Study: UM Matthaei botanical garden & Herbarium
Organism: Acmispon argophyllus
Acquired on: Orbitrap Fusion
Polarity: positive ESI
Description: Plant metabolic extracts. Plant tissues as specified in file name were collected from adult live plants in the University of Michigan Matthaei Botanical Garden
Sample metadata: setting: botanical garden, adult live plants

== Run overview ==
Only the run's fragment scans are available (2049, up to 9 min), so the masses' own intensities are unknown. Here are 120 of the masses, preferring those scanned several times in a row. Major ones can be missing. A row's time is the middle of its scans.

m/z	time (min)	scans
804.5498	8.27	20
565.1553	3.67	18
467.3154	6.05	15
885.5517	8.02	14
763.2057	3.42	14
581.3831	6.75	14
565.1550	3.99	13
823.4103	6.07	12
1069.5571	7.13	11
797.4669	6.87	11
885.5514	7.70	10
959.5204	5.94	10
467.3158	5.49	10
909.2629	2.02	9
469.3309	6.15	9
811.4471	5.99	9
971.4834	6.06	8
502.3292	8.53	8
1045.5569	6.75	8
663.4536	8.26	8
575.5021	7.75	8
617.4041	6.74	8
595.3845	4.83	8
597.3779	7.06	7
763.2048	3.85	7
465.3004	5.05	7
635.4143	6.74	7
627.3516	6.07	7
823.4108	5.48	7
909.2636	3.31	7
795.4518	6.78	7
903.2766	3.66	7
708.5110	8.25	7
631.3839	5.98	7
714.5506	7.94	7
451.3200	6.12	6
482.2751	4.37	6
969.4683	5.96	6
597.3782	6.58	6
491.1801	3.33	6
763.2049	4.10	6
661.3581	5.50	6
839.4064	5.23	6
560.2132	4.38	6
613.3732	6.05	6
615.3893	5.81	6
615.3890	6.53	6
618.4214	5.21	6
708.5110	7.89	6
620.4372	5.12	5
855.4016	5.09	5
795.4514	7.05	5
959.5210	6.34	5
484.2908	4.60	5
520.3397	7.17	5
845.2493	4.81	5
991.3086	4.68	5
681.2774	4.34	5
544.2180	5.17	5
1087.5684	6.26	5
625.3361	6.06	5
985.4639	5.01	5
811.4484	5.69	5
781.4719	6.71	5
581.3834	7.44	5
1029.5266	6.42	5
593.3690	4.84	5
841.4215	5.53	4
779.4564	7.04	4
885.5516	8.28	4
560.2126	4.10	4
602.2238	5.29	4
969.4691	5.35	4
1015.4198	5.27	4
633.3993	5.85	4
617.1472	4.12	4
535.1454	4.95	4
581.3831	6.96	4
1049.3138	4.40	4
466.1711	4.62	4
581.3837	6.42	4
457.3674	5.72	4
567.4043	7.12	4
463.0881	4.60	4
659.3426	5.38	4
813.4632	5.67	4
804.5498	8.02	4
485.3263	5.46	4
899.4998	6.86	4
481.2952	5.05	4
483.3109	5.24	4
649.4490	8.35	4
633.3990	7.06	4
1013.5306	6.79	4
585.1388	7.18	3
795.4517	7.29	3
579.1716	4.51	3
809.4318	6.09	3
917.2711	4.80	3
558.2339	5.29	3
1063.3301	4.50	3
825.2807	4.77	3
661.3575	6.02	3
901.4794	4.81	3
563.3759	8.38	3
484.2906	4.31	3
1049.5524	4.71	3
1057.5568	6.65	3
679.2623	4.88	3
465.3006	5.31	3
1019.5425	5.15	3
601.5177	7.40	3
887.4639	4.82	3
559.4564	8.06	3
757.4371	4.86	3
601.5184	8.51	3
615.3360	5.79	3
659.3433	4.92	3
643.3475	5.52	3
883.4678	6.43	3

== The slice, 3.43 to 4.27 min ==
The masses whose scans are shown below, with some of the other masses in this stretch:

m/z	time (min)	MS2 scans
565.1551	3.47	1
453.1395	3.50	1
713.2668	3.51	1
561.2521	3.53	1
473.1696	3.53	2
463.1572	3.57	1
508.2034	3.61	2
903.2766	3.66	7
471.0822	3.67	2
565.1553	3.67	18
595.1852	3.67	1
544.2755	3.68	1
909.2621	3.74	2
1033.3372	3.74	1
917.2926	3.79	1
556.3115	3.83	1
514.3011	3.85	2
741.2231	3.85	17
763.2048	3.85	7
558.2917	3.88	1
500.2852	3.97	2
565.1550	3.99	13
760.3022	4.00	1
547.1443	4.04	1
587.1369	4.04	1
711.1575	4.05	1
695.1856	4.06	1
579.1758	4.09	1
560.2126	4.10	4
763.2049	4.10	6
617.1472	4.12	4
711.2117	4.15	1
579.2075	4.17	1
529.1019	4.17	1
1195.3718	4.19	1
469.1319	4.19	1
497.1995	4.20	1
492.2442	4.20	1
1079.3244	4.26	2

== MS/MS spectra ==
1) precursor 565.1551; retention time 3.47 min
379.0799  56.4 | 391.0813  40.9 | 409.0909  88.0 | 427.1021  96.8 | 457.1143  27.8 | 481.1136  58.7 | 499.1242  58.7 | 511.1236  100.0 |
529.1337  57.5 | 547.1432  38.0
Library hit: Isoschaftoside; C26H28O14; [M+H]+; O=c1cc(-c2ccc(O)cc2)oc2c(C3OC(CO)C(O)C(O)C3O)c(O)c(C3OCC(O)C(O)C3O)c(O)c12. The spectrum does not separate it from Schaftoside (O=c1cc(-c2ccc(O)cc2)oc2c(C3OCC(O)C(O)C3O)c(O)c(C3OC(CO)C(O)C(O)C3O)c(O)c12).
Annotated peaks:
- 547.1432: C26H27O13+ loss of H2O
- 529.1337: C26H25O12+ loss of 2 H2O
- 511.1236: C26H23O11+ loss of 3 H2O
- 499.1242: C25H23O11+
- 481.1136: C25H21O10+
- 457.1143: C23H21O10+
- 427.1021: C22H19O9+

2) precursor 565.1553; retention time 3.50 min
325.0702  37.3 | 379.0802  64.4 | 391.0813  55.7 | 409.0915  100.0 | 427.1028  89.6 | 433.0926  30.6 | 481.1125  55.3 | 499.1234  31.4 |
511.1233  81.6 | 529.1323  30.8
C26H28O14, seen as [M+H]+. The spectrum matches Isoschaftoside, O=c1cc(-c2ccc(O)cc2)oc2c(C3OC(CO)C(O)C(O)C3O)c(O)c(C3OCC(O)C(O)C3O)c(O)c12 (MSI level 2). Ambiguous: Schaftoside (O=c1cc(-c2ccc(O)cc2)oc2c(C3OCC(O)C(O)C3O)c(O)c(C3OC(CO)C(O)C(O)C3O)c(O)c12) fits too.
Annotated peaks:
- 529.1323: C26H25O12+ loss of 2 H2O
- 511.1233: C26H23O11+ loss of 3 H2O
- 499.1234: C25H23O11+
- 481.1125: C25H21O10+
- 433.0926: C24H17O8+
- 427.1028: C22H19O9+
- 325.0702: C18H13O6+

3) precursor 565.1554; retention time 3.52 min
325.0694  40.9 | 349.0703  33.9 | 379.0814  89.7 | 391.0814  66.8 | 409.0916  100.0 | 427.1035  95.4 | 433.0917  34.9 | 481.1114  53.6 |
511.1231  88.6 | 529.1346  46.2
Level 2: Isoschaftoside | C26H28O14 | [M+H]+ | O=c1cc(-c2ccc(O)cc2)oc2c(C3OC(CO)C(O)C(O)C3O)c(O)c(C3OCC(O)C(O)C3O)c(O)c12 Alternative with the same formula: Schaftoside (O=c1cc(-c2ccc(O)cc2)oc2c(C3OCC(O)C(O)C3O)c(O)c(C3OC(CO)C(O)C(O)C3O)c(O)c12).
Annotated peaks:
- 529.1346: C26H25O12+ loss of 2 H2O
- 511.1231: C26H23O11+ loss of 3 H2O
- 481.1114: C25H21O10+
- 433.0917: C24H17O8+
- 427.1035: C22H19O9+

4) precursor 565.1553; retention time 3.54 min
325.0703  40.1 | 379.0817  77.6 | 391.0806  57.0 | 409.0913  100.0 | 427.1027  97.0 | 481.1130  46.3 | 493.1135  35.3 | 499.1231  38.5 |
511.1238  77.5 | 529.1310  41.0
[M+H]+ of Isoschaftoside (C26H28O14); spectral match. C1(CO)OC(c2c(O)c(C3OCC(O)C(O)C3O)c(O)c3c(=O)cc(-c4ccc(O)cc4)oc23)C(O)C(O)C1O Ambiguous: Schaftoside (O=c1cc(-c2ccc(O)cc2)oc2c(C3OCC(O)C(O)C3O)c(O)c(C3OC(CO)C(O)C(O)C3O)c(O)c12) fits too.
Annotated peaks:
- 511.1238: C26H23O11+ loss of 3 H2O
- 499.1231: C25H23O11+
- 493.1135: C26H21O10+
- 481.1130: C25H21O10+
- 427.1027: C22H19O9+
- 325.0703: C18H13O6+

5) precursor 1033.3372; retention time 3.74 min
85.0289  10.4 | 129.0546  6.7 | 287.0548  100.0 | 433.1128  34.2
Ion formula C45H61O27+; adduct and structure open. (p = 0.94).
Annotated peaks:
- 433.1128: C21H21O10+
- 287.0548: C15H11O6+
- 129.0546: C6H9O3+
- 85.0289: C4H5O2+

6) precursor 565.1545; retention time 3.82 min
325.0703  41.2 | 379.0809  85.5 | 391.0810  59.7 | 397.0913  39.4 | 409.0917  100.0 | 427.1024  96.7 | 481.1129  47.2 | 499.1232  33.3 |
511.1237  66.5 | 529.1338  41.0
Putatively Isoschaftoside (C26H28O14, [M+H]+): C1(O)C(CO)OC(c2c(O)c(C3OCC(O)C(O)C3O)c(O)c3c(=O)cc(-c4ccc(O)cc4)oc23)C(O)C1O The spectrum does not separate it from Schaftoside (O=c1cc(-c2ccc(O)cc2)oc2c(C3OCC(O)C(O)C3O)c(O)c(C3OC(CO)C(O)C(O)C3O)c(O)c12).
Annotated peaks:
- 529.1338: C26H25O12+ loss of 2 H2O
- 511.1237: C26H23O11+ loss of 3 H2O
- 499.1232: C25H23O11+
- 481.1129: C25H21O10+
- 427.1024: C22H19O9+
- 397.0913: C21H17O8+
- 325.0703: C18H13O6+

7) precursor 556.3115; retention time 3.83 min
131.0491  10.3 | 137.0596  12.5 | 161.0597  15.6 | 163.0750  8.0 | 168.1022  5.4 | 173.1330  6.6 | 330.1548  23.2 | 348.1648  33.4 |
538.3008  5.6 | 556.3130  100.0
Best ion formula, uncertain: C28H46NO10+. (p = 0.60).
Annotated peaks:
- 556.3130: C28H46NO10+ (precursor)
- 538.3008: C28H44NO9+ loss of H2O
- 348.1648: C15H26NO8+
- 330.1548: C15H24NO7+
- 173.1330: C13H17+
- 168.1022: C9H14NO2+
- 163.0750: C10H11O2+
- 161.0597: C10H9O2+
- 137.0596: C8H9O2+
- 131.0491: C9H7O+

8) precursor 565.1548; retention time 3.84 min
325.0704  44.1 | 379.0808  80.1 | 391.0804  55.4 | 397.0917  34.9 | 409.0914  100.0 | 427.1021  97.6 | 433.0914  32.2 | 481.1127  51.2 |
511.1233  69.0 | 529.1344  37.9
[M+H]+, C26H28O14, O=c1cc(-c2ccc(O)cc2)oc2c(C3OC(CO)C(O)C(O)C3O)c(O)c(C3OCC(O)C(O)C3O)c(O)c12, Isoschaftoside [level 2] The isomer Schaftoside (O=c1cc(-c2ccc(O)cc2)oc2c(C3OCC(O)C(O)C3O)c(O)c(C3OC(CO)C(O)C(O)C3O)c(O)c12) fits about as well.
Annotated peaks:
- 529.1344: C26H25O12+ loss of 2 H2O
- 511.1233: C26H23O11+ loss of 3 H2O
- 481.1127: C25H21O10+
- 433.0914: C24H17O8+
- 427.1021: C22H19O9+
- 397.0917: C21H17O8+
- 325.0704: C18H13O6+

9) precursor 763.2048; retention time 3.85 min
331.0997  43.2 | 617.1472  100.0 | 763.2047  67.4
Ion formula C33H40NaO19+; adduct and structure open. (p = 0.99).
Candidates for C33H40O19 [M+Na]+, with the chance of each:
- 0.05 CC1OC(Oc2cc(O)c3c(=O)c(OC4OC(C)C(O)C(O)C4OC4C(O)OC(CO)C(O)C4O)c(-c4ccc(O)cc4)oc3c2)C(O)C(O)C1O
- 0.05 CC1OC(OCC2OC(Oc3c(-c4ccc(O)cc4)oc4cc(C5OC(CO)C(O)C(O)C5O)cc(O)c4c3=O)C(O)C(O)C2O)C(O)C(O)C1O
- 0.04 CC1OC(Oc2c(-c3ccc(O)cc3)oc3cc(OC4OC(CO)C(O)C(O)C4OC4OC(C)C(O)C(O)C4O)cc(O)c3c2=O)C(O)C(O)C1O
- 0.03 CC1OC(Oc2cc(O)c3c(=O)c(O)c(-c4ccc(OC5C(CO)OC(OC6C(C)OC(O)C(O)C6O)C(O)C5O)cc4)oc3c2)C(O)C(O)C1O
- 0.83 none of these
Annotated peaks:
- 763.2047: C33H40NaO19+ (precursor)
- 617.1472: C27H30NaO15+
- 331.0997: C12H20NaO9+

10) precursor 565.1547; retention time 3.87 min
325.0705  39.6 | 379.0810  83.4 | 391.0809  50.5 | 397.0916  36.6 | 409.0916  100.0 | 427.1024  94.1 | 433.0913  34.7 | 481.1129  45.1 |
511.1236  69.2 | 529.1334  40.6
Neutral formula C26H28O14 ([M+H]+); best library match Isoschaftoside, SMILES C1(O)C(c2c(O)c(C3OC(CO)C(O)C(O)C3O)c3oc(-c4ccc(O)cc4)cc(=O)c3c2O)OCC(O)C1O. Ambiguous: Schaftoside (O=c1cc(-c2ccc(O)cc2)oc2c(C3OCC(O)C(O)C3O)c(O)c(C3OC(CO)C(O)C(O)C3O)c(O)c12) fits too.
Annotated peaks:
- 529.1334: C26H25O12+ loss of 2 H2O
- 511.1236: C26H23O11+ loss of 3 H2O
- 481.1129: C25H21O10+
- 433.0913: C24H17O8+
- 427.1024: C22H19O9+
- 397.0916: C21H17O8+
- 325.0705: C18H13O6+

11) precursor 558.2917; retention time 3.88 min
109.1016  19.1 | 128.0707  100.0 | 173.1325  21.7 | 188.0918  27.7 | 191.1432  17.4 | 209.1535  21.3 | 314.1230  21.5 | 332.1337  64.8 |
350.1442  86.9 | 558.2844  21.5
Best ion formula, uncertain: C27H44NO11+. (p = 0.89).
Annotated peaks:
- 350.1442: C14H24NO9+
- 332.1337: C14H22NO8+
- 314.1230: C14H20NO7+
- 209.1535: C13H21O2+
- 191.1432: C13H19O+
- 188.0918: C8H14NO4+
- 173.1325: C13H17+
- 128.0707: C6H10NO2+
- 109.1016: C8H13+

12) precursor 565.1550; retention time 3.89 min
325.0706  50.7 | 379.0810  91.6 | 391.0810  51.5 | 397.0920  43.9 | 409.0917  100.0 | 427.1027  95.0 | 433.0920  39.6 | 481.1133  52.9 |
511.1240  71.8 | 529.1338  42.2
Neutral formula C26H28O14 ([M+H]+); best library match Isoschaftoside, SMILES O=c1cc(-c2ccc(O)cc2)oc2c(C3OC(CO)C(O)C(O)C3O)c(O)c(C3OCC(O)C(O)C3O)c(O)c12. Could also be Schaftoside (O=c1cc(-c2ccc(O)cc2)oc2c(C3OCC(O)C(O)C3O)c(O)c(C3OC(CO)C(O)C(O)C3O)c(O)c12).
Annotated peaks:
- 529.1338: C26H25O12+ loss of 2 H2O
- 511.1240: C26H23O11+ loss of 3 H2O
- 481.1133: C25H21O10+
- 433.0920: C24H17O8+
- 427.1027: C22H19O9+
- 397.0920: C21H17O8+
- 325.0706: C18H13O6+

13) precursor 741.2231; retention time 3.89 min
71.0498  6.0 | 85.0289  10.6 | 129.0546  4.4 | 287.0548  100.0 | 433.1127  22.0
C33H41O19+; most likely C33H40O19 as [M+H]+. No structure assigned. (p = 1.00).
Candidates for C33H40O19 [M+H]+, with the chance of each:
- 0.16 Kaempferol-3-Glucoside-2''-Rhamnoside-7-Rhamnoside, CC1OC(Oc2cc(O)c3c(=O)c(OC4OC(CO)C(O)C(O)C4OC4OC(C)C(O)C(O)C4O)c(-c4ccc(O)cc4)oc3c2)C(O)C(O)C1O
- 0.10 CC1OC(Oc2cc(O)c3c(=O)c(OC4OC(C)C(O)C(O)C4OC4OC(CO)C(O)C(O)C4O)c(-c4ccc(O)cc4)oc3c2)C(O)C(O)C1O
- 0.09 CC1OC(Oc2c(-c3ccc(O)cc3)oc3cc(OC4OC(CO)C(O)C(O)C4OC4OC(C)C(O)C(O)C4O)cc(O)c3c2=O)C(O)C(O)C1O
- 0.08 CC1OC(Oc2cc(O)c3c(=O)c(OC4OC(C)C(OC5OC(CO)C(O)C(O)C5O)C(O)C4O)c(-c4ccc(O)cc4)oc3c2)C(O)C(O)C1O
- 0.57 none of these
Annotated peaks:
- 433.1127: C21H21O10+
- 287.0548: C15H11O6+
- 129.0546: C6H9O3+
- 85.0289: C4H5O2+
- 71.0498: C4H7O+

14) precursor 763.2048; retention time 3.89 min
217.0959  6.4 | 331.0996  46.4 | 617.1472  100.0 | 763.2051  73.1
Likely Kaempferol-3-O-robinoside-7-O-rhamnoside, CC1OC(OCC2OC(Oc3c(-c4ccc(O)cc4)oc4cc(OC5OC(C)C(O)C(O)C5O)cc(O)c4c3=O)C(O)C(O)C2O)C(O)C(O)C1O or a close isomer (C33H40O19, [M+Na]+). (p = 0.78). Likely class: Flavonoids.
Annotated peaks:
- 763.2051: C33H40NaO19+ (precursor)
- 617.1472: C27H30NaO15+
- 331.0996: C12H20NaO9+

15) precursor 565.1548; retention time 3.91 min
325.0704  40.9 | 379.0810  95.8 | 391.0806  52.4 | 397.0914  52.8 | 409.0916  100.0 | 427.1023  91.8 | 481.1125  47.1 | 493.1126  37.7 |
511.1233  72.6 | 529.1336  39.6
Ion formula C26H29O14+; adduct and structure open. (p = 1.00). Likely class: Flavonoids.
Annotated peaks:
- 529.1336: C26H25O12+ loss of 2 H2O
- 511.1233: C26H23O11+ loss of 3 H2O
- 493.1126: C26H21O10+
- 481.1125: C25H21O10+
- 427.1023: C22H19O9+
- 397.0914: C21H17O8+
- 325.0704: C18H13O6+

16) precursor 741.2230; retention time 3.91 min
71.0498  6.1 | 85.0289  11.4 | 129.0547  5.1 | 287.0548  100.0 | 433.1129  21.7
C33H41O19+; most likely C33H40O19 as [M+H]+. No structure assigned. (p = 1.00).
Candidates for C33H40O19 [M+H]+, with the chance of each:
- 0.16 Kaempferol-3-Glucoside-2''-Rhamnoside-7-Rhamnoside, CC1OC(Oc2cc(O)c3c(=O)c(OC4OC(CO)C(O)C(O)C4OC4OC(C)C(O)C(O)C4O)c(-c4ccc(O)cc4)oc3c2)C(O)C(O)C1O
- 0.10 CC1OC(Oc2cc(O)c3c(=O)c(OC4OC(C)C(O)C(O)C4OC4OC(CO)C(O)C(O)C4O)c(-c4ccc(O)cc4)oc3c2)C(O)C(O)C1O
- 0.09 CC1OC(Oc2c(-c3ccc(O)cc3)oc3cc(OC4OC(CO)C(O)C(O)C4OC4OC(C)C(O)C(O)C4O)cc(O)c3c2=O)C(O)C(O)C1O
- 0.08 CC1OC(Oc2cc(O)c3c(=O)c(OC4OC(C)C(OC5OC(CO)C(O)C(O)C5O)C(O)C4O)c(-c4ccc(O)cc4)oc3c2)C(O)C(O)C1O
- 0.57 none of these
Annotated peaks:
- 433.1129: C21H21O10+
- 287.0548: C15H11O6+
- 129.0547: C6H9O3+
- 85.0289: C4H5O2+
- 71.0498: C4H7O+

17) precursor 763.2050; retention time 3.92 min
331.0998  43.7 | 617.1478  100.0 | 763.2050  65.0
Ion formula C33H40NaO19+; adduct and structure open. (p = 0.99).
Candidates for C33H40O19 [M+Na]+, with the chance of each:
- 0.05 CC1OC(Oc2cc(O)c3c(=O)c(OC4OC(C)C(O)C(O)C4OC4C(O)OC(CO)C(O)C4O)c(-c4ccc(O)cc4)oc3c2)C(O)C(O)C1O
- 0.05 CC1OC(OCC2OC(Oc3c(-c4ccc(O)cc4)oc4cc(C5OC(CO)C(O)C(O)C5O)cc(O)c4c3=O)C(O)C(O)C2O)C(O)C(O)C1O
- 0.04 CC1OC(Oc2c(-c3ccc(O)cc3)oc3cc(OC4OC(CO)C(O)C(O)C4OC4OC(C)C(O)C(O)C4O)cc(O)c3c2=O)C(O)C(O)C1O
- 0.03 CC1OC(Oc2cc(O)c3c(=O)c(O)c(-c4ccc(OC5C(CO)OC(OC6C(C)OC(O)C(O)C6O)C(O)C5O)cc4)oc3c2)C(O)C(O)C1O
- 0.83 none of these
Annotated peaks:
- 763.2050: C33H40NaO19+ (precursor)
- 617.1478: C27H30NaO15+
- 331.0998: C12H20NaO9+

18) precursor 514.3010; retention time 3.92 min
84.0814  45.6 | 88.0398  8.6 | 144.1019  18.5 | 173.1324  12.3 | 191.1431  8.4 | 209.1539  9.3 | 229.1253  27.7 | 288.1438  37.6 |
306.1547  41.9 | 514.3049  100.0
By mass alone: 173.1324 C13H17+, 88.0398 C3H6NO2+, 84.0814 C5H10N+. Often a marker: 84.0814 (lysine or pipecolate immonium); isomers are possible. No confident formula. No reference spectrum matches.

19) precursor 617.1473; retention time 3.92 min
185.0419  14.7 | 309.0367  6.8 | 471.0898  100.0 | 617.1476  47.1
Kaempferol-3-O-glucoside-7-O-rhamnoside, CC1OC(Oc2cc(O)c3c(=O)c(OC4OC(CO)C(O)C(O)C4O)c(-c4ccc(O)cc4)oc3c2)C(O)C(O)C1O or a close isomer (C27H30O15, [M+Na]+). (p = 0.95).
Candidates for C27H30O15 [M+Na]+, with the chance of each:
- 0.31 Kaempferol-3-O-glucoside-7-O-rhamnoside, CC1OC(Oc2cc(O)c3c(=O)c(OC4OC(CO)C(O)C(O)C4O)c(-c4ccc(O)cc4)oc3c2)C(O)C(O)C1O
- 0.11 kaempferol 3-O-rhamnoside-7-O-glucoside, CC1OC(Oc2c(-c3ccc(O)cc3)oc3cc(OC4OC(CO)C(O)C(O)C4O)cc(O)c3c2=O)C(O)C(O)C1O
- 0.03 CC1OC(Oc2cc(O)cc3oc(-c4ccc(O)cc4)c(OC4OC(CO)C(O)C(O)C4O)c(=O)c23)C(O)C(O)C1O
- 0.55 none of these
Annotated peaks:
- 617.1476: C27H30NaO15+ (precursor)
- 471.0898: C21H20NaO11+
- 309.0367: C15H10NaO6+
- 185.0419: C6H10NaO5+

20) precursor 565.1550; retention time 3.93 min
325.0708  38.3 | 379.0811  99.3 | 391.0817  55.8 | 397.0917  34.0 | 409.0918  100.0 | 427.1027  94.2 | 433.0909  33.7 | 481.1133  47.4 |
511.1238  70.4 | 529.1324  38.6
Ion formula C26H29O14+; adduct and structure open. (p = 1.00).
Annotated peaks:
- 529.1324: C26H25O12+ loss of 2 H2O
- 511.1238: C26H23O11+ loss of 3 H2O
- 481.1133: C25H21O10+
- 433.0909: C24H17O8+
- 427.1027: C22H19O9+
- 397.0917: C21H17O8+
- 325.0708: C18H13O6+

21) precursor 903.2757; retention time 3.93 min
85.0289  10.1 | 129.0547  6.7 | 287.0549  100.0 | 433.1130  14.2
C39H51O24+; most likely C39H50O24 as [M+H]+. No structure assigned. (p = 0.99).
Candidates for C39H50O24 [M+H]+, with the chance of each:
- 0.13 CC1OC(Oc2c(-c3ccc(O)cc3)oc3cc(OC4OC(C)C(O)C(O)C4OC4OC(CO)C(O)C(O)C4OC4OC(CO)C(O)C(O)C4O)cc(O)c3c2=O)C(O)C(O)C1O
- 0.08 CC1OC(OCC2OC(OC3C(Oc4c(-c5ccc(O)cc5)oc5cc(OC6OC(C)C(O)C(O)C6O)cc(O)c5c4=O)OC(CO)C(O)C3O)C(O)C(O)C2O)C(O)C(O)C1O
- 0.07 CC1OC(OC2C(O)C(C)OC(Oc3cc(O)c4c(=O)c(OC5OC(COC6OC(CO)C(O)C(O)C6O)C(O)C(O)C5O)c(-c5ccc(O)cc5)oc4c3)C2O)C(O)C(O)C1O
- 0.04 CC1OC(Oc2cc(O)c3c(=O)c(OC4OC(C)C(OC5OC(CO)C(O)C(O)C5O)C(O)C4O)c(-c4ccc(O)cc4)oc3c2)C(O)C(O)C1OC1OC(CO)C(O)C(O)C1O
- 0.68 none of these
Annotated peaks:
- 433.1130: C21H21O10+
- 287.0549: C15H11O6+
- 129.0547: C6H9O3+
- 85.0289: C4H5O2+

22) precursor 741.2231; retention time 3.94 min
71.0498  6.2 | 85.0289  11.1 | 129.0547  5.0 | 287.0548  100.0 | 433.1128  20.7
C33H41O19+; most likely C33H40O19 as [M+H]+. No structure assigned. (p = 1.00).
Candidates for C33H40O19 [M+H]+, with the chance of each:
- 0.16 Kaempferol-3-Glucoside-2''-Rhamnoside-7-Rhamnoside, CC1OC(Oc2cc(O)c3c(=O)c(OC4OC(CO)C(O)C(O)C4OC4OC(C)C(O)C(O)C4O)c(-c4ccc(O)cc4)oc3c2)C(O)C(O)C1O
- 0.10 CC1OC(Oc2cc(O)c3c(=O)c(OC4OC(C)C(O)C(O)C4OC4OC(CO)C(O)C(O)C4O)c(-c4ccc(O)cc4)oc3c2)C(O)C(O)C1O
- 0.09 CC1OC(Oc2c(-c3ccc(O)cc3)oc3cc(OC4OC(CO)C(O)C(O)C4OC4OC(C)C(O)C(O)C4O)cc(O)c3c2=O)C(O)C(O)C1O
- 0.08 CC1OC(Oc2cc(O)c3c(=O)c(OC4OC(C)C(OC5OC(CO)C(O)C(O)C5O)C(O)C4O)c(-c4ccc(O)cc4)oc3c2)C(O)C(O)C1O
- 0.57 none of these
Annotated peaks:
- 433.1128: C21H21O10+
- 287.0548: C15H11O6+
- 129.0547: C6H9O3+
- 85.0289: C4H5O2+
- 71.0498: C4H7O+

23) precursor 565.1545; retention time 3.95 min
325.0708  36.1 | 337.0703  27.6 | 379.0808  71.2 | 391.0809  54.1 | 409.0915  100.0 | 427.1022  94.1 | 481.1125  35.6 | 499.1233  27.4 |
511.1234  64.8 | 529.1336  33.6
[M+H]+ of Isoschaftoside (C26H28O14); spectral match. O=c1cc(-c2ccc(O)cc2)oc2c(C3OC(CO)C(O)C(O)C3O)c(O)c(C3OCC(O)C(O)C3O)c(O)c12 Alternative with the same formula: Schaftoside (O=c1cc(-c2ccc(O)cc2)oc2c(C3OCC(O)C(O)C3O)c(O)c(C3OC(CO)C(O)C(O)C3O)c(O)c12).
Annotated peaks:
- 529.1336: C26H25O12+ loss of 2 H2O
- 511.1234: C26H23O11+ loss of 3 H2O
- 499.1233: C25H23O11+
- 481.1125: C25H21O10+
- 427.1022: C22H19O9+
- 337.0703: C19H13O6+
- 325.0708: C18H13O6+

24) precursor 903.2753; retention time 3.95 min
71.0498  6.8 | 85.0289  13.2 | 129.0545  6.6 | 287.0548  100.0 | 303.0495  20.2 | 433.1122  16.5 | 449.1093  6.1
C39H51O24+; most likely C39H50O24 as [M+H]+. No structure assigned. (p = 0.99).
Candidates for C39H50O24 [M+H]+, with the chance of each:
- 0.13 CC1OC(Oc2c(-c3ccc(O)cc3)oc3cc(OC4OC(C)C(O)C(O)C4OC4OC(CO)C(O)C(O)C4OC4OC(CO)C(O)C(O)C4O)cc(O)c3c2=O)C(O)C(O)C1O
- 0.08 CC1OC(OCC2OC(OC3C(Oc4c(-c5ccc(O)cc5)oc5cc(OC6OC(C)C(O)C(O)C6O)cc(O)c5c4=O)OC(CO)C(O)C3O)C(O)C(O)C2O)C(O)C(O)C1O
- 0.07 CC1OC(OC2C(O)C(C)OC(Oc3cc(O)c4c(=O)c(OC5OC(COC6OC(CO)C(O)C(O)C6O)C(O)C(O)C5O)c(-c5ccc(O)cc5)oc4c3)C2O)C(O)C(O)C1O
- 0.04 CC1OC(Oc2cc(O)c3c(=O)c(OC4OC(C)C(OC5OC(CO)C(O)C(O)C5O)C(O)C4O)c(-c4ccc(O)cc4)oc3c2)C(O)C(O)C1OC1OC(CO)C(O)C(O)C1O
- 0.68 none of these
Annotated peaks:
- 449.1093: C21H21O11+
- 433.1122: C21H21O10+
- 303.0495: C15H11O7+
- 287.0548: C15H11O6+
- 129.0545: C6H9O3+
- 85.0289: C4H5O2+
- 71.0498: C4H7O+

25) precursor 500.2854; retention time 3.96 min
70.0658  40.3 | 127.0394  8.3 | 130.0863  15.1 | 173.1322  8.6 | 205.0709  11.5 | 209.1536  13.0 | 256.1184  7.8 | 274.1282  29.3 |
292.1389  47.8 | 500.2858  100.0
Best ion formula, uncertain: C25H42NO9+. Another ion of the same compound would help confirm this. (p = 0.55).
Annotated peaks:
- 500.2858: C25H42NO9+ (precursor)
- 292.1389: C12H22NO7+
- 274.1282: C12H20NO6+
- 256.1184: C12H18NO5+
- 209.1536: C13H21O2+
- 205.0709: C8H13O6+
- 173.1322: C13H17+
- 130.0863: C6H12NO2+
- 127.0394: C6H7O3+
- 70.0658: C4H8N+

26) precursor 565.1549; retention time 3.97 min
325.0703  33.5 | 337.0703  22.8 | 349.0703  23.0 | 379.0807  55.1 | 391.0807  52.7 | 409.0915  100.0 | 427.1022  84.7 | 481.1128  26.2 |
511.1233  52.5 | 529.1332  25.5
C26H28O14, seen as [M+H]+. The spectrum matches Isoschaftoside, O=c1cc(-c2ccc(O)cc2)oc2c(C3OC(CO)C(O)C(O)C3O)c(O)c(C3OCC(O)C(O)C3O)c(O)c12 (MSI level 2). Ambiguous: Schaftoside (O=c1cc(-c2ccc(O)cc2)oc2c(C3OCC(O)C(O)C3O)c(O)c(C3OC(CO)C(O)C(O)C3O)c(O)c12) fits too.
Annotated peaks:
- 529.1332: C26H25O12+ loss of 2 H2O
- 511.1233: C26H23O11+ loss of 3 H2O
- 481.1128: C25H21O10+
- 427.1022: C22H19O9+
- 337.0703: C19H13O6+
- 325.0703: C18H13O6+

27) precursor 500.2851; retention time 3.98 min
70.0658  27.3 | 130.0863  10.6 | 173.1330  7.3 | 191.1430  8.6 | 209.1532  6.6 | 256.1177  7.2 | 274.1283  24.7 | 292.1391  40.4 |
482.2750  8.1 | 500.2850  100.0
Best ion formula, uncertain: C25H42NO9+. Another ion of the same compound would help confirm this. (p = 0.60).
Annotated peaks:
- 500.2850: C25H42NO9+ (precursor)
- 482.2750: C25H40NO8+ loss of H2O
- 292.1391: C12H22NO7+
- 274.1283: C12H20NO6+
- 256.1177: C12H18NO5+
- 209.1532: C13H21O2+
- 191.1430: C13H19O+
- 173.1330: C13H17+
- 130.0863: C6H12NO2+
- 70.0658: C4H8N+

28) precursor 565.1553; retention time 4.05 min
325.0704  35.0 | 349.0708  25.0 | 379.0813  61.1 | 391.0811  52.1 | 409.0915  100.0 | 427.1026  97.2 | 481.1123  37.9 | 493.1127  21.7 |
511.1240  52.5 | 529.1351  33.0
Neutral formula C26H28O14 ([M+H]+); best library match Isoschaftoside, SMILES c1(-c2cc(=O)c3c(O)c(C4OCC(O)C(O)C4O)c(O)c(C4OC(CO)C(O)C(O)C4O)c3o2)ccc(O)cc1. The isomer Schaftoside (O=c1cc(-c2ccc(O)cc2)oc2c(C3OCC(O)C(O)C3O)c(O)c(C3OC(CO)C(O)C(O)C3O)c(O)c12) fits about as well.
Annotated peaks:
- 529.1351: C26H25O12+ loss of 2 H2O
- 511.1240: C26H23O11+ loss of 3 H2O
- 493.1127: C26H21O10+
- 481.1123: C25H21O10+
- 427.1026: C22H19O9+
- 325.0704: C18H13O6+

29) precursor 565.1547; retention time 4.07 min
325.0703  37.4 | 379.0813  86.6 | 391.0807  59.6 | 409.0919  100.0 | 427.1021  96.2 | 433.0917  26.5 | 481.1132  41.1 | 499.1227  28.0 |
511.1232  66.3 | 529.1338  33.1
Neutral formula C26H28O14 ([M+H]+); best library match Isoschaftoside, SMILES C(O)C1OC(c2c(O)c(C3OCC(O)C(O)C3O)c(O)c3c(=O)cc(-c4ccc(O)cc4)oc23)C(O)C(O)C1O.
Annotated peaks:
- 529.1338: C26H25O12+ loss of 2 H2O
- 511.1232: C26H23O11+ loss of 3 H2O
- 499.1227: C25H23O11+
- 481.1132: C25H21O10+
- 433.0917: C24H17O8+
- 427.1021: C22H19O9+
- 325.0703: C18H13O6+

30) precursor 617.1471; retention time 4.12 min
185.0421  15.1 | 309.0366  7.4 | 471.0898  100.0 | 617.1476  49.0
Kaempferol-3-O-glucoside-7-O-rhamnoside, CC1OC(Oc2cc(O)c3c(=O)c(OC4OC(CO)C(O)C(O)C4O)c(-c4ccc(O)cc4)oc3c2)C(O)C(O)C1O or a close isomer (C27H30O15, [M+Na]+). (p = 0.95).
Candidates for C27H30O15 [M+Na]+, with the chance of each:
- 0.31 Kaempferol-3-O-glucoside-7-O-rhamnoside, CC1OC(Oc2cc(O)c3c(=O)c(OC4OC(CO)C(O)C(O)C4O)c(-c4ccc(O)cc4)oc3c2)C(O)C(O)C1O
- 0.11 kaempferol 3-O-rhamnoside-7-O-glucoside, CC1OC(Oc2c(-c3ccc(O)cc3)oc3cc(OC4OC(CO)C(O)C(O)C4O)cc(O)c3c2=O)C(O)C(O)C1O
- 0.03 CC1OC(Oc2cc(O)cc3oc(-c4ccc(O)cc4)c(OC4OC(CO)C(O)C(O)C4O)c(=O)c23)C(O)C(O)C1O
- 0.55 none of these
Annotated peaks:
- 617.1476: C27H30NaO15+ (precursor)
- 471.0898: C21H20NaO11+
- 309.0366: C15H10NaO6+
- 185.0421: C6H10NaO5+

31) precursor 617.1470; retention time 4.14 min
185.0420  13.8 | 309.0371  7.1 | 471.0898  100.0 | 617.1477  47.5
Kaempferol-3-O-glucoside-7-O-rhamnoside, CC1OC(Oc2cc(O)c3c(=O)c(OC4OC(CO)C(O)C(O)C4O)c(-c4ccc(O)cc4)oc3c2)C(O)C(O)C1O or a close isomer (C27H30O15, [M+Na]+). (p = 0.95).
Candidates for C27H30O15 [M+Na]+, with the chance of each:
- 0.31 Kaempferol-3-O-glucoside-7-O-rhamnoside, CC1OC(Oc2cc(O)c3c(=O)c(OC4OC(CO)C(O)C(O)C4O)c(-c4ccc(O)cc4)oc3c2)C(O)C(O)C1O
- 0.11 kaempferol 3-O-rhamnoside-7-O-glucoside, CC1OC(Oc2c(-c3ccc(O)cc3)oc3cc(OC4OC(CO)C(O)C(O)C4O)cc(O)c3c2=O)C(O)C(O)C1O
- 0.03 CC1OC(Oc2cc(O)cc3oc(-c4ccc(O)cc4)c(OC4OC(CO)C(O)C(O)C4O)c(=O)c23)C(O)C(O)C1O
- 0.55 none of these
Annotated peaks:
- 617.1477: C27H30NaO15+ (precursor)
- 471.0898: C21H20NaO11+
- 309.0371: C15H10NaO6+
- 185.0420: C6H10NaO5+

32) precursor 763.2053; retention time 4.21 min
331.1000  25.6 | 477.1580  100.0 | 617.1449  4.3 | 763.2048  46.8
Clitorin, CC1OC(OCC2OC(Oc3c(-c4ccc(O)cc4)oc4cc(O)cc(O)c4c3=O)C(OC3OC(C)C(O)C(O)C3O)C(O)C2O)C(O)C(O)C1O or a close isomer (C33H40O19, [M+Na]+). (p = 0.97).
Candidates for C33H40O19 [M+Na]+, with the chance of each:
- 0.22 Clitorin, CC1OC(OCC2OC(Oc3c(-c4ccc(O)cc4)oc4cc(O)cc(O)c4c3=O)C(OC3OC(C)C(O)C(O)C3O)C(O)C2O)C(O)C(O)C1O
- 0.09 CC1OC(OCC2OC(Oc3c(-c4ccc(O)cc4)oc4cc(O)cc(O)c4c3=O)C(O)C(OC3OC(C)C(O)C(O)C3O)C2O)C(O)C(O)C1O
- 0.69 none of these
Annotated peaks:
- 763.2048: C33H40NaO19+ (precursor)
- 477.1580: C18H30NaO13+
- 331.1000: C12H20NaO9+

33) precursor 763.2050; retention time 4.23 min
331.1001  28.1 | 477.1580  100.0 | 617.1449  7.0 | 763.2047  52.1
Clitorin, CC1OC(OCC2OC(Oc3c(-c4ccc(O)cc4)oc4cc(O)cc(O)c4c3=O)C(OC3OC(C)C(O)C(O)C3O)C(O)C2O)C(O)C(O)C1O or a close isomer (C33H40O19, [M+Na]+). (p = 0.97). Likely class: Flavonoids.
Candidates for C33H40O19 [M+Na]+, with the chance of each:
- 0.22 Clitorin, CC1OC(OCC2OC(Oc3c(-c4ccc(O)cc4)oc4cc(O)cc(O)c4c3=O)C(OC3OC(C)C(O)C(O)C3O)C(O)C2O)C(O)C(O)C1O
- 0.09 CC1OC(OCC2OC(Oc3c(-c4ccc(O)cc4)oc4cc(O)cc(O)c4c3=O)C(O)C(OC3OC(C)C(O)C(O)C3O)C2O)C(O)C(O)C1O
- 0.69 none of these
Annotated peaks:
- 763.2047: C33H40NaO19+ (precursor)
- 477.1580: C18H30NaO13+
- 331.1001: C12H20NaO9+

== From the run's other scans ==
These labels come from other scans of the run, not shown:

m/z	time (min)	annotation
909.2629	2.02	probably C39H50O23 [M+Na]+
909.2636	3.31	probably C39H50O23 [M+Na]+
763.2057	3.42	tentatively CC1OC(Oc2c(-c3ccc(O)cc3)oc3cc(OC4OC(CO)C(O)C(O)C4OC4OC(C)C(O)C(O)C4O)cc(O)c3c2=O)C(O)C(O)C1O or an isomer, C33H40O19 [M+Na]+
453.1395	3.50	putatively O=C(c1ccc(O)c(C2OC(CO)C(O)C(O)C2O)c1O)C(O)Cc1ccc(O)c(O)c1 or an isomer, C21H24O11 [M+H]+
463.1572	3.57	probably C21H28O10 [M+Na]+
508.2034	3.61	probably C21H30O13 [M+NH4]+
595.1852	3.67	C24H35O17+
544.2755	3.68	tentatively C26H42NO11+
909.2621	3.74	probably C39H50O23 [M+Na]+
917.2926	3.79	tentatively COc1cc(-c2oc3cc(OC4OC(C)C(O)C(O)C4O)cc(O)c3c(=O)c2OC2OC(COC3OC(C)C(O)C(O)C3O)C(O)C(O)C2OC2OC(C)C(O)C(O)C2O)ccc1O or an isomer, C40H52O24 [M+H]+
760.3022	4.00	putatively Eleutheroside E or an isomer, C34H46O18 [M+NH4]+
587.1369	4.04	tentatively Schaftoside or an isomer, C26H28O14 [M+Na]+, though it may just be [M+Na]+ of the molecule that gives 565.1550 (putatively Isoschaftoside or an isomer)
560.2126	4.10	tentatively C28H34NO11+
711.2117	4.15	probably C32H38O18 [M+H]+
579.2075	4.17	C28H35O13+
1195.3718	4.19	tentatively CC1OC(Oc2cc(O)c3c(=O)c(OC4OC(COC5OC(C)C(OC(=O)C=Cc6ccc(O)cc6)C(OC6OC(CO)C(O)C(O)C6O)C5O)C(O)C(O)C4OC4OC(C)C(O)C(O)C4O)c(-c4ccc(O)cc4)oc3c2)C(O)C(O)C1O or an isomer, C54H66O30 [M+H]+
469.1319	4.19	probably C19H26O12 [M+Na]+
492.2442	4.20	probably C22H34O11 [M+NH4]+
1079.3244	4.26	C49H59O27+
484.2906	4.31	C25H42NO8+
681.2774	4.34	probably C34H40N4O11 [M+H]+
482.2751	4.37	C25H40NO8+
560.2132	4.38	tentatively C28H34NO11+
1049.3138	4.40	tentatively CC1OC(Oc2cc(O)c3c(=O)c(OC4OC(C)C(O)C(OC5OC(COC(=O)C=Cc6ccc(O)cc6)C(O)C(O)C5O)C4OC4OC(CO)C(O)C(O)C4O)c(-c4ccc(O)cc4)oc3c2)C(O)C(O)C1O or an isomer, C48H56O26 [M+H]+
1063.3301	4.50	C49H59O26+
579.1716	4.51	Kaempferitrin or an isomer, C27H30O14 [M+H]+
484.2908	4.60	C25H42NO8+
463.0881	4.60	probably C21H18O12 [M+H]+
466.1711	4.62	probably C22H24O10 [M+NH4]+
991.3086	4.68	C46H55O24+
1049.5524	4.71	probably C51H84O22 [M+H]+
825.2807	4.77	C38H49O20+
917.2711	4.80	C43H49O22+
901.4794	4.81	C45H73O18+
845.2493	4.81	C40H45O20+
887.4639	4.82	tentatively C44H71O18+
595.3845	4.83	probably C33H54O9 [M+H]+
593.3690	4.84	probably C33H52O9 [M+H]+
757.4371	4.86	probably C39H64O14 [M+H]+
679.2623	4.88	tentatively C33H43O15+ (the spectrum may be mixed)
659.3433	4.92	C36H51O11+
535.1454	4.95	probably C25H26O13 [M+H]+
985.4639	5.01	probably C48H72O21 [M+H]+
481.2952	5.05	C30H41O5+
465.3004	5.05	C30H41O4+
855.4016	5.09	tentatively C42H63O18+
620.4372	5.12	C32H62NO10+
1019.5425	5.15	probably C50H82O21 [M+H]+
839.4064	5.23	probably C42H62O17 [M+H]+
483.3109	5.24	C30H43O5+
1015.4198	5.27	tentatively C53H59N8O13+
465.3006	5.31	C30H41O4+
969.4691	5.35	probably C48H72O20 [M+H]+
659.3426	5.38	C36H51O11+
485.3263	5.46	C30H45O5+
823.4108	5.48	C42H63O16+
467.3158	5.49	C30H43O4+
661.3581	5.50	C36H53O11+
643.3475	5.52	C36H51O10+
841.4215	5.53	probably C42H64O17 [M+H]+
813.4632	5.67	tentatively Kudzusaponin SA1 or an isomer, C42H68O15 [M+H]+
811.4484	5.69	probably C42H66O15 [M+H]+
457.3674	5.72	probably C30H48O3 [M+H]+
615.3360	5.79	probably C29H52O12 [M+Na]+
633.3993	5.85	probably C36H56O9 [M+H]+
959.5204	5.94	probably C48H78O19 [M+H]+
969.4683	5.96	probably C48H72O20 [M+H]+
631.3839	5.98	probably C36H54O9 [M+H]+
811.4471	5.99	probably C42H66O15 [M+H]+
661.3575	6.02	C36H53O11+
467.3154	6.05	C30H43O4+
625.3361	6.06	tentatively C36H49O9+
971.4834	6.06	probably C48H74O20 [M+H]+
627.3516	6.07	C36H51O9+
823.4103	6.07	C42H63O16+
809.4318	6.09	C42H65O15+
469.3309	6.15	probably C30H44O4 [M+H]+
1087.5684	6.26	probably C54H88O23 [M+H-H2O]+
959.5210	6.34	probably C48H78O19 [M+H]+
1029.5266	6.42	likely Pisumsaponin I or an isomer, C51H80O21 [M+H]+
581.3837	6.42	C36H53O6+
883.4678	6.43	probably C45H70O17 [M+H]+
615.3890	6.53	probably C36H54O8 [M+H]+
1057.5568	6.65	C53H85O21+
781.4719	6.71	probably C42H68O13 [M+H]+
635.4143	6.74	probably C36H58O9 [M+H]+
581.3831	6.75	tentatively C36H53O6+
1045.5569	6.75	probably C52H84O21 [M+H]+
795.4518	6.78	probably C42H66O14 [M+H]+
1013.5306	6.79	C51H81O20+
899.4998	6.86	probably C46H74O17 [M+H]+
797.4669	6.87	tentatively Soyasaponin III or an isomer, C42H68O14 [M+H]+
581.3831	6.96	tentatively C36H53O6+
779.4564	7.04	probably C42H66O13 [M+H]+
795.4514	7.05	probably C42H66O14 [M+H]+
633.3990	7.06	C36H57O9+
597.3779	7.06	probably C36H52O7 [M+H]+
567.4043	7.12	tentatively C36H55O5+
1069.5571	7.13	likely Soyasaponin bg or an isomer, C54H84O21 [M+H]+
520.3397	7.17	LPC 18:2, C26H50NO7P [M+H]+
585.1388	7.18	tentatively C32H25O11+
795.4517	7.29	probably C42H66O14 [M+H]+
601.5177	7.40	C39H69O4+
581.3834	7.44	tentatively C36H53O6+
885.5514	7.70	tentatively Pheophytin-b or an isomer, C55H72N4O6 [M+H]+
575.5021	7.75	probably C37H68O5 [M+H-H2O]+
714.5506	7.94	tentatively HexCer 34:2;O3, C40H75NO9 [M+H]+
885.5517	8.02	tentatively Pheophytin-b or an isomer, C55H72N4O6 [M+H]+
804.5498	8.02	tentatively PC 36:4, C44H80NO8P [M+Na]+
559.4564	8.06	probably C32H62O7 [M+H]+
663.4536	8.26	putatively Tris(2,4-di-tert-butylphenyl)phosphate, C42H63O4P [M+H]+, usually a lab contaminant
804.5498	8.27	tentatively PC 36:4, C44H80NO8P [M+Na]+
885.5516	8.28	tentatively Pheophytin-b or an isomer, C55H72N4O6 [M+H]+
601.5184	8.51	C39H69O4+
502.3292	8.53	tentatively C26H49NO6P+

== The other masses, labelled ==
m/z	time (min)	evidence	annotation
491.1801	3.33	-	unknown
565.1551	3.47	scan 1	putatively Isoschaftoside or an isomer, C26H28O14 [M+H]+
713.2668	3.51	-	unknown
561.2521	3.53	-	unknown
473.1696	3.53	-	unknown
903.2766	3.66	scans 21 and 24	probably C39H50O24 [M+H]+
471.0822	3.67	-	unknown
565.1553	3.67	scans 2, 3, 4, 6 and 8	putatively Isoschaftoside or an isomer, C26H28O14 [M+H]+
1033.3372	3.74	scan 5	C45H61O27+
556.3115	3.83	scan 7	tentatively C28H46NO10+
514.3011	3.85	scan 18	unknown
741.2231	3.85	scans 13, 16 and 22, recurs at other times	probably C33H40O19 [M+H]+ (perhaps background, or a peak's tail)
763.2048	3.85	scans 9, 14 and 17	likely Kaempferol-3-O-robinoside-7-O-rhamnoside or an isomer, C33H40O19 [M+Na]+
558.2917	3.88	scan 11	tentatively C27H44NO11+
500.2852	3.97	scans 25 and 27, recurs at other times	tentatively C25H42NO9+ (perhaps background, or a peak's tail)
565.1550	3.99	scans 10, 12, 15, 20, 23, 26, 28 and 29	putatively Isoschaftoside or an isomer, C26H28O14 [M+H]+
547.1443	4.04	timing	probably [M+H-H2O]+ of the molecule that gives 565.1550 (putatively Isoschaftoside or an isomer)
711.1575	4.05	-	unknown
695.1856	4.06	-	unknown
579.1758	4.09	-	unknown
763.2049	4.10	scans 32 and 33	Clitorin or an isomer, C33H40O19 [M+Na]+
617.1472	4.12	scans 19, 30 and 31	Kaempferol-3-O-glucoside-7-O-rhamnoside or an isomer, C27H30O15 [M+Na]+
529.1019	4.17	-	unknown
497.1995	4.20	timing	probably [M+Na]+ of the molecule that gives 492.2442 (C22H34O11)
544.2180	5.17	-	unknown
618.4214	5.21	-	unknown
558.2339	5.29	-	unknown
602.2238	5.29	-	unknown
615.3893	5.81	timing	probably [M+H-H2O]+ of the molecule that gives 633.3993 (C36H56O9)
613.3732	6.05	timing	probably [M+H-H2O]+ of the molecule that gives 631.3839 (C36H54O9)
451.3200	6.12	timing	probably [M+H-H2O]+ of the molecule that gives 469.3309 (C30H44O4)
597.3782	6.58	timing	probably [M+H-H2O]+ of the molecule that gives 615.3890 (C36H54O8)
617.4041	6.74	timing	probably [M+H-H2O]+ of the molecule that gives 635.4143 (C36H58O9)
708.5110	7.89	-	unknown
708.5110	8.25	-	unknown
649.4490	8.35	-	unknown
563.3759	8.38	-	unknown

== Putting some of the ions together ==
- At 3.99 min, 2 masses probably come from one molecule, putatively Isoschaftoside or an isomer (C26H28O14): 565.1550 [M+H]+ and 547.1443 [M+H-H2O]+.
- At 4.20 min, 2 masses probably come from one molecule, C22H34O11: 492.2442 [M+NH4]+ and 497.1995 [M+Na]+.
- At 5.85 min, 2 masses probably come from one molecule, C36H56O9: 633.3993 [M+H]+ and 615.3893 [M+H-H2O]+.
- At 5.98 min, 2 masses probably come from one molecule, C36H54O9: 631.3839 [M+H]+ and 613.3732 [M+H-H2O]+.
- At 6.15 min, 2 masses probably come from one molecule, C30H44O4: 469.3309 [M+H]+ and 451.3200 [M+H-H2O]+.
- At 6.53 min, 2 masses probably come from one molecule, C36H54O8: 615.3890 [M+H]+ and 597.3782 [M+H-H2O]+.
- At 6.74 min, 2 masses probably come from one molecule, C36H58O9: 635.4143 [M+H]+ and 617.4041 [M+H-H2O]+.